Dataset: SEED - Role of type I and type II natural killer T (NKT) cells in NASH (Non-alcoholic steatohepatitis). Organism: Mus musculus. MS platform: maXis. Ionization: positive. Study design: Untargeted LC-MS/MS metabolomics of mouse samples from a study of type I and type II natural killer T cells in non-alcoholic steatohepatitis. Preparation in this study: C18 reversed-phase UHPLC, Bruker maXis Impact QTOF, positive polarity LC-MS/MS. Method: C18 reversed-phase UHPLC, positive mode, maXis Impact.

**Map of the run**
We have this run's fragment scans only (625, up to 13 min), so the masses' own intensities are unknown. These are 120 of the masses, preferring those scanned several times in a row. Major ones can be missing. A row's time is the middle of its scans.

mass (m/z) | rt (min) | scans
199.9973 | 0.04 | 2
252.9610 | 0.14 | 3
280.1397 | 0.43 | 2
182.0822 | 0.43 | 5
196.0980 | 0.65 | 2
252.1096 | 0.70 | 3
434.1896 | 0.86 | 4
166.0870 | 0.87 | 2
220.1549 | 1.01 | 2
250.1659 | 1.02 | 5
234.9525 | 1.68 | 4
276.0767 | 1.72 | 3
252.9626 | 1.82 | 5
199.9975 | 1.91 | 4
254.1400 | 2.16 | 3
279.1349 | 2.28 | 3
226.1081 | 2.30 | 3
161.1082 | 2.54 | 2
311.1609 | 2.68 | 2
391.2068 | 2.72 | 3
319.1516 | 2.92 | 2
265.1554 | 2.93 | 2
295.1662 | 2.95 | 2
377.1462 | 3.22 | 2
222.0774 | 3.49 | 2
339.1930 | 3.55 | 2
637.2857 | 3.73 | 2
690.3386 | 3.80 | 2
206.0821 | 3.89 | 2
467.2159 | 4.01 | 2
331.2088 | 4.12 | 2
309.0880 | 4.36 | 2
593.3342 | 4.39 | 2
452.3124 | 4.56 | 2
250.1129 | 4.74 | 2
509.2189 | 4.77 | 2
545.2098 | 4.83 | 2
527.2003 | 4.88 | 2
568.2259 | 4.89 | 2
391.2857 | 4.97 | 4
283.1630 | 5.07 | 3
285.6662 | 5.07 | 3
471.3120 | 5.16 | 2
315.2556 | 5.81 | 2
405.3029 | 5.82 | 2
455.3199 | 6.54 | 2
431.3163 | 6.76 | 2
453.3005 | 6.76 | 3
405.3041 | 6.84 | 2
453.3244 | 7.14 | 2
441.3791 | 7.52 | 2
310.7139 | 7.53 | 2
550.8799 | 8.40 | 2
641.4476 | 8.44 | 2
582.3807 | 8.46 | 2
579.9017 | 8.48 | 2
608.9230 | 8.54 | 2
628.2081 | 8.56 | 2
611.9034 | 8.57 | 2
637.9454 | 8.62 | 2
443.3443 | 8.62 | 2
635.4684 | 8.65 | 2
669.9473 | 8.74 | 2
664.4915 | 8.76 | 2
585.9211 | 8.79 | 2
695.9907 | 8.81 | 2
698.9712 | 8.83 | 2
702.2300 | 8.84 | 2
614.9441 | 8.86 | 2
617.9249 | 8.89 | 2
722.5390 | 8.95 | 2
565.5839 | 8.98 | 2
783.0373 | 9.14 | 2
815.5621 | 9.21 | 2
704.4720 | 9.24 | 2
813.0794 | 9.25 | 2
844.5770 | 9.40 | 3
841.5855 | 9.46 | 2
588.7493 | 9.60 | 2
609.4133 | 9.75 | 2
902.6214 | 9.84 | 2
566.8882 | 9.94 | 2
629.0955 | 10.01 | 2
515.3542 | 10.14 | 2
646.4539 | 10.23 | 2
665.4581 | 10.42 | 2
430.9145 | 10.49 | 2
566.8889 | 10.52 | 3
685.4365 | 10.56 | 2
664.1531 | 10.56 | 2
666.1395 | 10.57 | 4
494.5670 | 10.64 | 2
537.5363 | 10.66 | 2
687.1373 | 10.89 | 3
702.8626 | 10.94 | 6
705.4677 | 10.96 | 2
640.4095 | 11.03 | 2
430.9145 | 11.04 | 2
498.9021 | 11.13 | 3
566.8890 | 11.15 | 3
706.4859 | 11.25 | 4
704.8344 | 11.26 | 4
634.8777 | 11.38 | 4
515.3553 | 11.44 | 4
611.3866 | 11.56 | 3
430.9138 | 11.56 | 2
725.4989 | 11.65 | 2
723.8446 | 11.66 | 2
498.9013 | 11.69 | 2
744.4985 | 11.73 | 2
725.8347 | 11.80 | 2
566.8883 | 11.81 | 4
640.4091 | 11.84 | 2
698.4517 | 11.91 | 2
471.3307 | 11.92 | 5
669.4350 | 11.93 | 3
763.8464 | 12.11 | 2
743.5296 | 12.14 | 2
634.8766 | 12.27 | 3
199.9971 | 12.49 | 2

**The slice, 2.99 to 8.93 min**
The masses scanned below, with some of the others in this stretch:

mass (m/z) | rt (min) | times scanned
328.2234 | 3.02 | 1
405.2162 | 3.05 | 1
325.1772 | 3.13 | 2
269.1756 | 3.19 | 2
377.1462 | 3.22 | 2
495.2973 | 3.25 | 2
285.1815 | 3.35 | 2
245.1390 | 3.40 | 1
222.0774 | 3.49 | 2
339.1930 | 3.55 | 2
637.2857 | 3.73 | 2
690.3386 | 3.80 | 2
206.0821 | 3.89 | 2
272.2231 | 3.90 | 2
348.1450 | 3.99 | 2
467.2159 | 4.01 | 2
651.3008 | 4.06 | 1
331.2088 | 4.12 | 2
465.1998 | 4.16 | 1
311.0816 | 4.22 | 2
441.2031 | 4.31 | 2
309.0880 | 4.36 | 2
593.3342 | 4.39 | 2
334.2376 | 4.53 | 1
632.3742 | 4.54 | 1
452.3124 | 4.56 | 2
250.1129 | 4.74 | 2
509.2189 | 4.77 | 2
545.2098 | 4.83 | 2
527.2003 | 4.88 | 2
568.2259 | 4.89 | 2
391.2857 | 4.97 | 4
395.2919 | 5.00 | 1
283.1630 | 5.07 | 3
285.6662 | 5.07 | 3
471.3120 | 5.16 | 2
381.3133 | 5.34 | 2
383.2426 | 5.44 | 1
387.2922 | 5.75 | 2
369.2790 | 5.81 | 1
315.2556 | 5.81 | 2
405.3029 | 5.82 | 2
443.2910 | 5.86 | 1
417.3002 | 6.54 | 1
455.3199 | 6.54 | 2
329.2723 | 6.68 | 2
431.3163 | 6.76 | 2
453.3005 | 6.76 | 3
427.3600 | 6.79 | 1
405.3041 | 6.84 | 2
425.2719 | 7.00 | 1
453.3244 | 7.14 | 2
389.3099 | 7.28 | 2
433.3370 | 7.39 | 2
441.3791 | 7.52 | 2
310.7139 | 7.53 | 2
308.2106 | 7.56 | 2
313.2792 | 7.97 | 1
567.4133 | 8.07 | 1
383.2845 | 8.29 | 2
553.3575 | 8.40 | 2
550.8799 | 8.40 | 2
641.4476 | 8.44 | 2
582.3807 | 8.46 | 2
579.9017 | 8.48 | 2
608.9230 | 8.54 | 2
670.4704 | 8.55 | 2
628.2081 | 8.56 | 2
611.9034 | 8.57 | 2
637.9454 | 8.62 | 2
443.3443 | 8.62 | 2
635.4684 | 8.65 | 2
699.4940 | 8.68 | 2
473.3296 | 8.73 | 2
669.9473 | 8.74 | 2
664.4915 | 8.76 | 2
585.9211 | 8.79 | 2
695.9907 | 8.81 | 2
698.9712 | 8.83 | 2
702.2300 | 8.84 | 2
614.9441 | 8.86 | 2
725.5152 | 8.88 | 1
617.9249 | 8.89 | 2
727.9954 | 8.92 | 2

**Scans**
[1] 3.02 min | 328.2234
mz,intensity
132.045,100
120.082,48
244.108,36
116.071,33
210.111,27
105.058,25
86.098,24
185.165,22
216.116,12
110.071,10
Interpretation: [M+H]+ of C16H29N3O4; a weak lead is Leu-Val-Pro, CC(C)CC(N)C(=O)NC(C(=O)N1CCCC1C(=O)O)C(C)C or something close to it. Confidence 0.50.
Assigned peaks: 86.098 = C5H12N+; 105.058 = C7H7N+•; 110.071 = C5H8N3+; 116.071 = C5H10NO2+; 120.082 = C8H10N+; 132.045 = C8H6NO+; 185.165 = C10H21N2O+; 216.116 = C14H16O2+•

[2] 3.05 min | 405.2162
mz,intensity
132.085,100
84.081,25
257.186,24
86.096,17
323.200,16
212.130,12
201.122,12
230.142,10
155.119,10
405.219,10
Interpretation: Fragments with one fitting formula: 86.096 C5H12N+, 84.081 C5H10N+. No formula scored well. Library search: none.

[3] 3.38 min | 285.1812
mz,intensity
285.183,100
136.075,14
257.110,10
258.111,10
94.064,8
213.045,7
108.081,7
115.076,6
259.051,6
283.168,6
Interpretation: Fragments with one fitting formula: 108.081 C7H10N+. No formula scored well. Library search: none.

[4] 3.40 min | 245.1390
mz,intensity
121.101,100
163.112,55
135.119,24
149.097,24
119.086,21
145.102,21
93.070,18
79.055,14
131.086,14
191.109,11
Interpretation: Likely formula C12H20O5 ([M+H]+, ion C12H21O5+). Confidence 0.88.
Assigned peaks: 79.055 = C6H7+; 93.070 = C7H9+; 119.086 = C9H11+; 121.101 = C9H13+; 131.086 = C10H11+; 145.102 = C11H13+; 149.097 = C10H13O+; 163.112 = C11H15O+; 191.109 = C12H15O2+ loss of 3 H2O

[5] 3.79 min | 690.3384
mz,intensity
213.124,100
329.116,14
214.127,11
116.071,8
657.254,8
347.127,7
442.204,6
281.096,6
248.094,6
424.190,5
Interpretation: Fragments with one fitting formula: 116.071 C5H10NO2+. No formula scored well. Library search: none.

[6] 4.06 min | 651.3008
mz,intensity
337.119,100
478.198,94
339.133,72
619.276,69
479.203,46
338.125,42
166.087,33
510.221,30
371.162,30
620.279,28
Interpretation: Likely formula C34H42N4O9 ([M+H]+, ion C34H43N4O9+). Confidence 0.88. Class: Tetrapyrroles and derivatives.
Assigned peaks: 166.087 = C9H12NO2+; 337.119 = C19H17N2O4+; 371.162 = C20H23N2O5+; 478.198 = C26H28N3O6+; 619.276 = C33H39N4O8+ loss of CH4O
Ranked candidates for C34H42N4O9 [M+H]+: COC(=O)C1C(=O)c2c([nH]c(CC3NC(=O)C(C)=C3CCO)c2C)C1c1[nH]c(CC2NC(=O)C(CCO)=C2C)c(C)c1CCC(=O)O (in silico), p=17%; none of these, p=83%

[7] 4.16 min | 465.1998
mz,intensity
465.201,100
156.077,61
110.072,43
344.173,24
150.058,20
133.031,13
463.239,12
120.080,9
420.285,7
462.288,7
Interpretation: Best ion formula, uncertain: C24H30N2NaO6+. This ion alone may not settle the call. Confidence 0.68.
Assigned peaks: 120.080 = C8H10N+; 465.201 = precursor

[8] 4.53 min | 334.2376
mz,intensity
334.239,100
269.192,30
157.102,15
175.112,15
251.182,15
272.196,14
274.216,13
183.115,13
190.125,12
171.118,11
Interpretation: Best ion formula, uncertain: C20H32NO3+.

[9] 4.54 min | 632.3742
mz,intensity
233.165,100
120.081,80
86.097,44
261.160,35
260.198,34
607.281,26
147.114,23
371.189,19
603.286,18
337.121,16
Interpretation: Fragments with one fitting formula: 120.081 C8H10N+, 86.097 C5H12N+. No formula scored well. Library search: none.

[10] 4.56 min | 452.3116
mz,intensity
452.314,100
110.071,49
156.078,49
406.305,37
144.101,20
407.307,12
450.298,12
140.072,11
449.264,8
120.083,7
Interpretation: Likely formula C24H41N3O5 ([M+H]+, ion C24H42N3O5+). Confidence 0.88. Class: Carboxylic acids and derivatives.
Assigned peaks: 110.071 = C5H8N3+; 140.072 = C7H10NO2+; 156.078 = C6H10N3O2+; 406.305 = C23H40N3O3+ loss of CH2O2; 452.314 = precursor
Ranked candidates for C24H41N3O5 [M+H]+: O=C(O)CCCCCCCCCCCCCCCCC(=O)NC(Cc1cnc[nH]1)C(=O)O (in silico), p=12%; O=C(CCCCCCCC1OC1CCCCCCCCO)NC(Cc1cnc[nH]1)C(=O)O (in silico), p=4%; none of these, p=84%

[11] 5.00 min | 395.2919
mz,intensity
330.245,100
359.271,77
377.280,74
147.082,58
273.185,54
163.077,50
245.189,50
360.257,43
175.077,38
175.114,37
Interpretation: Best ion formula, uncertain: C22H39N2O4+. A better scan would help confirm this. Confidence 0.76.
Assigned peaks: 147.082 = C10H11O+; 163.077 = C10H11O2+; 175.077 = C11H11O2+; 245.189 = C17H25O+; 330.245 = C21H32NO2+; 359.271 = C22H35N2O2+ loss of 2 H2O; 360.257 = C22H34NO3+ loss of H2O + NH3; 377.280 = C22H37N2O3+ loss of H2O

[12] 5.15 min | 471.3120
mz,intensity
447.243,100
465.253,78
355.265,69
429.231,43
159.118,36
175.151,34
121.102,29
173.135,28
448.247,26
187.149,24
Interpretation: Fragments with one fitting formula: 159.118 C12H15+, 121.102 C9H13+. No formula scored well. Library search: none.

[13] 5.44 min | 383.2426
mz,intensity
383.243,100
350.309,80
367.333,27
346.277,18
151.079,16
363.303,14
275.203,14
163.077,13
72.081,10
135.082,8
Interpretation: Fragments with one fitting formula: 135.082 C9H11O+, 72.081 C4H10N+. No formula scored well. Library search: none.

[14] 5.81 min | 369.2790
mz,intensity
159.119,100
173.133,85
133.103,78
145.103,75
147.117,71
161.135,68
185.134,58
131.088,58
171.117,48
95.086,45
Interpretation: Likely formula C25H40O4 ([M+H-2H2O]+, ion C25H37O2+). Confidence 0.79. Class: Steroids and steroid derivatives. A better scan would help confirm this.
Assigned peaks: 95.086 = C7H11+; 145.103 = C11H13+; 147.117 = C11H15+; 171.117 = C13H15+; 173.133 = C13H17+; 185.134 = C14H17+

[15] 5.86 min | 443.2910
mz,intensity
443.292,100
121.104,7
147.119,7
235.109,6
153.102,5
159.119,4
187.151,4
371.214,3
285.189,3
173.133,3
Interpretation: Fragments with one fitting formula: 173.133 C13H17+. No formula scored well. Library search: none.

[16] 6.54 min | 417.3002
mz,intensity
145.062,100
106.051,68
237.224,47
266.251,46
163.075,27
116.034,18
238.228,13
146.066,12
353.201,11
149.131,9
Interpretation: Likely formula C21H40N2O6 ([M+H]+, ion C21H41N2O6+). A better scan would help confirm this. Confidence 0.81.
Assigned peaks: 106.051 = C3H8NO3+; 116.034 = C4H6NO3+; 145.062 = C5H9N2O3+; 237.224 = C16H29O+
Ranked candidates for C21H40N2O6 [M+H]+: CCCCCCCCCCCCCC(O)CC(=O)NCC(=O)NC(CO)C(=O)O (in silico), p=12%; CC(C)CCCCCCCCCCC(O)CC(=O)NCC(=O)NC(CO)C(=O)O (in silico), p=5%; none of these, p=83%

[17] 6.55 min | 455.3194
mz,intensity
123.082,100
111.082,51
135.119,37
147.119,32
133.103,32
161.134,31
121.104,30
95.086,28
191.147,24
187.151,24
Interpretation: Likely formula C29H42O4 ([M+H]+, ion C29H43O4+). Confidence 0.72.
Assigned peaks: 95.086 = C7H11+; 111.082 = C7H11O+; 123.082 = C8H11O+; 133.103 = C10H13+

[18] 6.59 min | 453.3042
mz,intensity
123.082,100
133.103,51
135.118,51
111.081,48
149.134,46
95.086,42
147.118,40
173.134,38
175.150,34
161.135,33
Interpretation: Best ion formula, uncertain: C29H41O4+. Confidence 0.69.
Assigned peaks: 95.086 = C7H11+; 111.081 = C7H11O+; 123.082 = C8H11O+; 133.103 = C10H13+; 135.118 = C10H15+; 147.118 = C11H15+; 149.134 = C11H17+; 173.134 = C13H17+; 175.150 = C13H19+

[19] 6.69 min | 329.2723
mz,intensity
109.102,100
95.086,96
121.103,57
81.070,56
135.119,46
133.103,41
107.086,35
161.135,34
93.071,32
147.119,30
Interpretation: A weak lead: FA 18:1;O2 methyl ester, C19H36O4, [M+H]+. Confidence 0.59.
Assigned peaks: 81.070 = C6H9+; 93.071 = C7H9+; 95.086 = C7H11+; 107.086 = C8H11+; 109.102 = C8H13+

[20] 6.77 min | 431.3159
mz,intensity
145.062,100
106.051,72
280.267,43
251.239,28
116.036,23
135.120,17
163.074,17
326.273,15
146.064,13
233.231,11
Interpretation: [M+H]+ of C22H42N2O6; a weak lead is N-3-hydroxy-13-methyl-hexadecanoyl glycyl-serine, CC(C)CCCCCCCCCCCC(O)CC(=O)NCC(=O)NC(CO)C(=O)O or something close to it. Confidence 0.62. Class: Carboxylic acids and derivatives.
Assigned peaks: 106.051 = C3H8NO3+; 145.062 = C5H9N2O3+; 251.239 = C17H31O+; 280.267 = C18H34NO+

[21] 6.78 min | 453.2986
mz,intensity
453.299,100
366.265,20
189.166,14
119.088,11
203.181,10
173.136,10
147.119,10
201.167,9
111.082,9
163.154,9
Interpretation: Appears at about the same time as scan 20, and together they fit one molecule, C22H42N2O6, as [M+H]+ there and [M+Na]+ here. From this scan alone: Best ion formula, uncertain: C29H41O4+. A better scan would help confirm this.

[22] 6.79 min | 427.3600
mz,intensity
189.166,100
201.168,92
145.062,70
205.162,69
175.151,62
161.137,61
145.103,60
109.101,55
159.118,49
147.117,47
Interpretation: Composition C29H47O2+; not identified further. A better scan would help confirm this.

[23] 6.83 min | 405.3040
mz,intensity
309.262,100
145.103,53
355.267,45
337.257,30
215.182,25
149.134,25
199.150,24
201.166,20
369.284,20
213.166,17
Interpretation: [M+H]+ of C25H40O4; best candidate, uncertain: methyl (3alpha)-3-hydroxy-12-oxocholan-24-oate, COC(=O)CCC(C)C1CCC2C3CCC4CC(O)CCC4(C)C3CC(=O)C12C. Confidence 0.53. Class: Steroids and steroid derivatives.
Assigned peaks: 145.103 = C11H13+; 149.134 = C11H17+; 199.150 = C15H19+; 201.166 = C15H21+; 213.166 = C16H21+; 355.267 = C24H35O2+
Ranked candidates for C25H40O4 [M+H]+: methyl (3alpha)-3-hydroxy-12-oxocholan-24-oate, COC(=O)CCC(C)C1CCC2C3CCC4CC(O)CCC4(C)C3CC(=O)C12C, p=53%; COC1CCC2(C)C(CCC3C2CC(=O)C2(C)C(C(C)CCC(=O)O)CCC32)C1, p=9%; COC(=O)CCC(C)C1CCC2C3CCC4CCCCC4(C)C3C(O)C(=O)C12C, p=8%; COC(=O)CCC(C)C1CCC2C3C(=O)CC4CC(O)CCC4(C)C3CCC12C, p=4%; none of these, p=26%

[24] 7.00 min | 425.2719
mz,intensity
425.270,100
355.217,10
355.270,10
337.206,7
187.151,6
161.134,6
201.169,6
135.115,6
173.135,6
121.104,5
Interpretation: Best ion formula, uncertain: C25H38NaO4+. A better scan would help confirm this.

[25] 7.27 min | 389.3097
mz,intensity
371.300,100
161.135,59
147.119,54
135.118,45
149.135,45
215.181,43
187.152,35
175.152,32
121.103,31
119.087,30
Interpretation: Composition C25H41O3+; not identified further. A better scan would help confirm this. Much of the strong signal is not assigned to this ion.

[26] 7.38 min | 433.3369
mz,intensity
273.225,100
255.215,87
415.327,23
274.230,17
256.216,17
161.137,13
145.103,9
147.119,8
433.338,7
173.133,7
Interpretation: Mass differences fit H2O to 415.327. Fragments with one fitting formula: 173.133 C13H17+, 145.103 C11H13+. Tentative formulas, best first: C24H49O4S+ 0.41. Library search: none.

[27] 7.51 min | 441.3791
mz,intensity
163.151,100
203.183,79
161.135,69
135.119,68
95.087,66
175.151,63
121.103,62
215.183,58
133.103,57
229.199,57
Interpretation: Fragments with one fitting formula: 133.103 C10H13+, 121.103 C9H13+, 95.087 C7H11+. No formula scored well. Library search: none.

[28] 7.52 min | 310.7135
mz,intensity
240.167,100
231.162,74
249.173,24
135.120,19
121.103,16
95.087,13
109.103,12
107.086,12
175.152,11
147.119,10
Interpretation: Fragments with one fitting formula: 109.103 C8H13+, 107.086 C8H11+. No formula scored well. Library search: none.

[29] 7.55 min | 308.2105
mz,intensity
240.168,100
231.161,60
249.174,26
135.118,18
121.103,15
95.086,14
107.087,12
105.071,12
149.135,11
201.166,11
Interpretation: Fragments with one fitting formula: 135.118 C10H15+, 107.087 C8H11+, 105.071 C8H9+, 95.086 C7H11+. No formula scored well. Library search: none.

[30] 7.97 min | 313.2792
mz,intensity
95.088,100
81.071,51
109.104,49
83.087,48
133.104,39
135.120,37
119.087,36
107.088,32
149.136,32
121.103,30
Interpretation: Fragments with one fitting formula: 83.087 C6H11+, 81.071 C6H9+. No formula scored well. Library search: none.

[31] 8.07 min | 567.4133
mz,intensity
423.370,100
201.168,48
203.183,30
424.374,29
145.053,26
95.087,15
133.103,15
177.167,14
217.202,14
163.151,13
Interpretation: Fragments with one fitting formula: 95.087 C7H11+. No formula scored well. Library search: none.

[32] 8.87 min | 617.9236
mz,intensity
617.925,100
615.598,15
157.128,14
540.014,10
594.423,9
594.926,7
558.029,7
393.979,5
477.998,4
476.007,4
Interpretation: No formula scored well. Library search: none.

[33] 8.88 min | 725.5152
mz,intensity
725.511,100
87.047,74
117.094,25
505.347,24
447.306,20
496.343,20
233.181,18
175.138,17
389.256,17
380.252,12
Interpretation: No formula scored well. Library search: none.

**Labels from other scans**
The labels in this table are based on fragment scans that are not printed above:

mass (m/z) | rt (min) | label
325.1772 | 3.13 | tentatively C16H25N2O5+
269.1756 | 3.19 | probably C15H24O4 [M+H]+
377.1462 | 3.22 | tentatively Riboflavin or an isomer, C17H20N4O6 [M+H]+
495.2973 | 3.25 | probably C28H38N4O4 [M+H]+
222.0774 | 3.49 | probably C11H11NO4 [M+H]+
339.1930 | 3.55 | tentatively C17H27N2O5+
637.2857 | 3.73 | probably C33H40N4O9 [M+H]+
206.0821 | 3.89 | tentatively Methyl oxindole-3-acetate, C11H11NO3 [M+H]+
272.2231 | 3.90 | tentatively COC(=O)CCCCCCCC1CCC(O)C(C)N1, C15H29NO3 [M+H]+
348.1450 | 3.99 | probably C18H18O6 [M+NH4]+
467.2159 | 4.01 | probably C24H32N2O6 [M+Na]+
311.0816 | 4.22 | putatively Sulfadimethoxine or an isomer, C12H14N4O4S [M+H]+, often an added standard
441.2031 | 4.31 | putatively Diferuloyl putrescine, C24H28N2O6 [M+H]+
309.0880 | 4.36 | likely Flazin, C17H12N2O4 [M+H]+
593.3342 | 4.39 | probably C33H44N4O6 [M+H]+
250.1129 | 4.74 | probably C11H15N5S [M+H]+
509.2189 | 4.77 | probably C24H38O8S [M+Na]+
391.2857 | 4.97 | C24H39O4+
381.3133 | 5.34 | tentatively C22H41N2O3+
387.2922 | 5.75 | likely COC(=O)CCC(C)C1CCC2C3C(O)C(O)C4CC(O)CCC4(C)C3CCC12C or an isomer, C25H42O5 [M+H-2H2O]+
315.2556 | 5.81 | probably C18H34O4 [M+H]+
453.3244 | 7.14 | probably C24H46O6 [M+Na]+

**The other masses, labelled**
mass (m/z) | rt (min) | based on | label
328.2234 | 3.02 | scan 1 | tentatively Leu-Val-Pro or an isomer, C16H29N3O4 [M+H]+
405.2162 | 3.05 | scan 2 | unlabelled
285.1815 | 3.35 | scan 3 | unlabelled
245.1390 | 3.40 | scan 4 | probably C12H20O5 [M+H]+
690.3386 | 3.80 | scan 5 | unlabelled
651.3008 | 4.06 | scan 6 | probably C34H42N4O9 [M+H]+
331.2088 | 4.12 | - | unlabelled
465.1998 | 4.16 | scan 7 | tentatively C24H30N2NaO6+
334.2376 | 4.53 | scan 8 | tentatively C20H32NO3+
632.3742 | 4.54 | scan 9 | unlabelled
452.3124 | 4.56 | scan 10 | probably C24H41N3O5 [M+H]+
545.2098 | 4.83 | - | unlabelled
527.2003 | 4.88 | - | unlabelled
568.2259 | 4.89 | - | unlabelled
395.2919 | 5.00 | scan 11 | tentatively C22H39N2O4+
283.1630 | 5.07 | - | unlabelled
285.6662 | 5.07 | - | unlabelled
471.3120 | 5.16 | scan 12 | unlabelled
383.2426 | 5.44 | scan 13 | unlabelled
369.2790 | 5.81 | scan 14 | probably C25H40O4 [M+H-2H2O]+
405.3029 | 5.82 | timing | probably [M+H-H2O]+ of the molecule that gives 387.2922 (C25H42O5)
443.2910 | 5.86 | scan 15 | unlabelled
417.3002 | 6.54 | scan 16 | probably C21H40N2O6 [M+H]+
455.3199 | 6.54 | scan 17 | probably C29H42O4 [M+H]+
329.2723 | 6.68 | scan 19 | tentatively FA 18:1;O2 methyl ester, C19H36O4 [M+H]+
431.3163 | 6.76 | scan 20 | tentatively N-3-hydroxy-13-methyl-hexadecanoyl glycyl-serine or an isomer, C22H42N2O6 [M+H]+
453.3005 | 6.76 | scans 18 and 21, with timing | tentatively C29H41O4+, though it may just be [M+Na]+ of the molecule that gives 431.3163 (C22H42N2O6)
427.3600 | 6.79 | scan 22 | probably C29H47O2+
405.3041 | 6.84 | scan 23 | tentatively methyl (3alpha)-3-hydroxy-12-oxocholan-24-oate, C25H40O4 [M+H]+
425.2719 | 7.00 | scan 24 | tentatively C25H38NaO4+
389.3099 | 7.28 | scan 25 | probably C25H41O3+ (the spectrum may be mixed)
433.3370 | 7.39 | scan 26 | unlabelled
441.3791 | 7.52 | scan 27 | unlabelled
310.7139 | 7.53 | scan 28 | unlabelled
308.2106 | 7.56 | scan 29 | unlabelled
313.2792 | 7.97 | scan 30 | unlabelled
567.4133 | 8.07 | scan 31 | unlabelled
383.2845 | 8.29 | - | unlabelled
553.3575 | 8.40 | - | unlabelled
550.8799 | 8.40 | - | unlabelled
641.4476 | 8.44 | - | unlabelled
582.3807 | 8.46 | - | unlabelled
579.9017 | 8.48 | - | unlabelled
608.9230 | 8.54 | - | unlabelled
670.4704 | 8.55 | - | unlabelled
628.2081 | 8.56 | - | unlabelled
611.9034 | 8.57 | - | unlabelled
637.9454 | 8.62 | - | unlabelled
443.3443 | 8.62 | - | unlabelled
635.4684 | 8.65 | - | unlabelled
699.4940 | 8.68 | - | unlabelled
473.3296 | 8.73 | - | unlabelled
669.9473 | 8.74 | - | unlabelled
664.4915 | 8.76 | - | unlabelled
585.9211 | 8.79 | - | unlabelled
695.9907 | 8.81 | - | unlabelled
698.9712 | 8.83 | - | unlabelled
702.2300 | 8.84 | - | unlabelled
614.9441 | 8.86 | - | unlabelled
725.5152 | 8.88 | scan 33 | unlabelled
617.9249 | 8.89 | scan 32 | unlabelled
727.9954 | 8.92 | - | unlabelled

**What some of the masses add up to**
- At 5.75 min, 2 masses probably come from one molecule, likely COC(=O)CCC(C)C1CCC2C3C(O)C(O)C4CC(O)CCC4(C)C3CCC12C or an isomer (C25H42O5): 387.2922 [M+H-2H2O]+ and 405.3029 [M+H-H2O]+.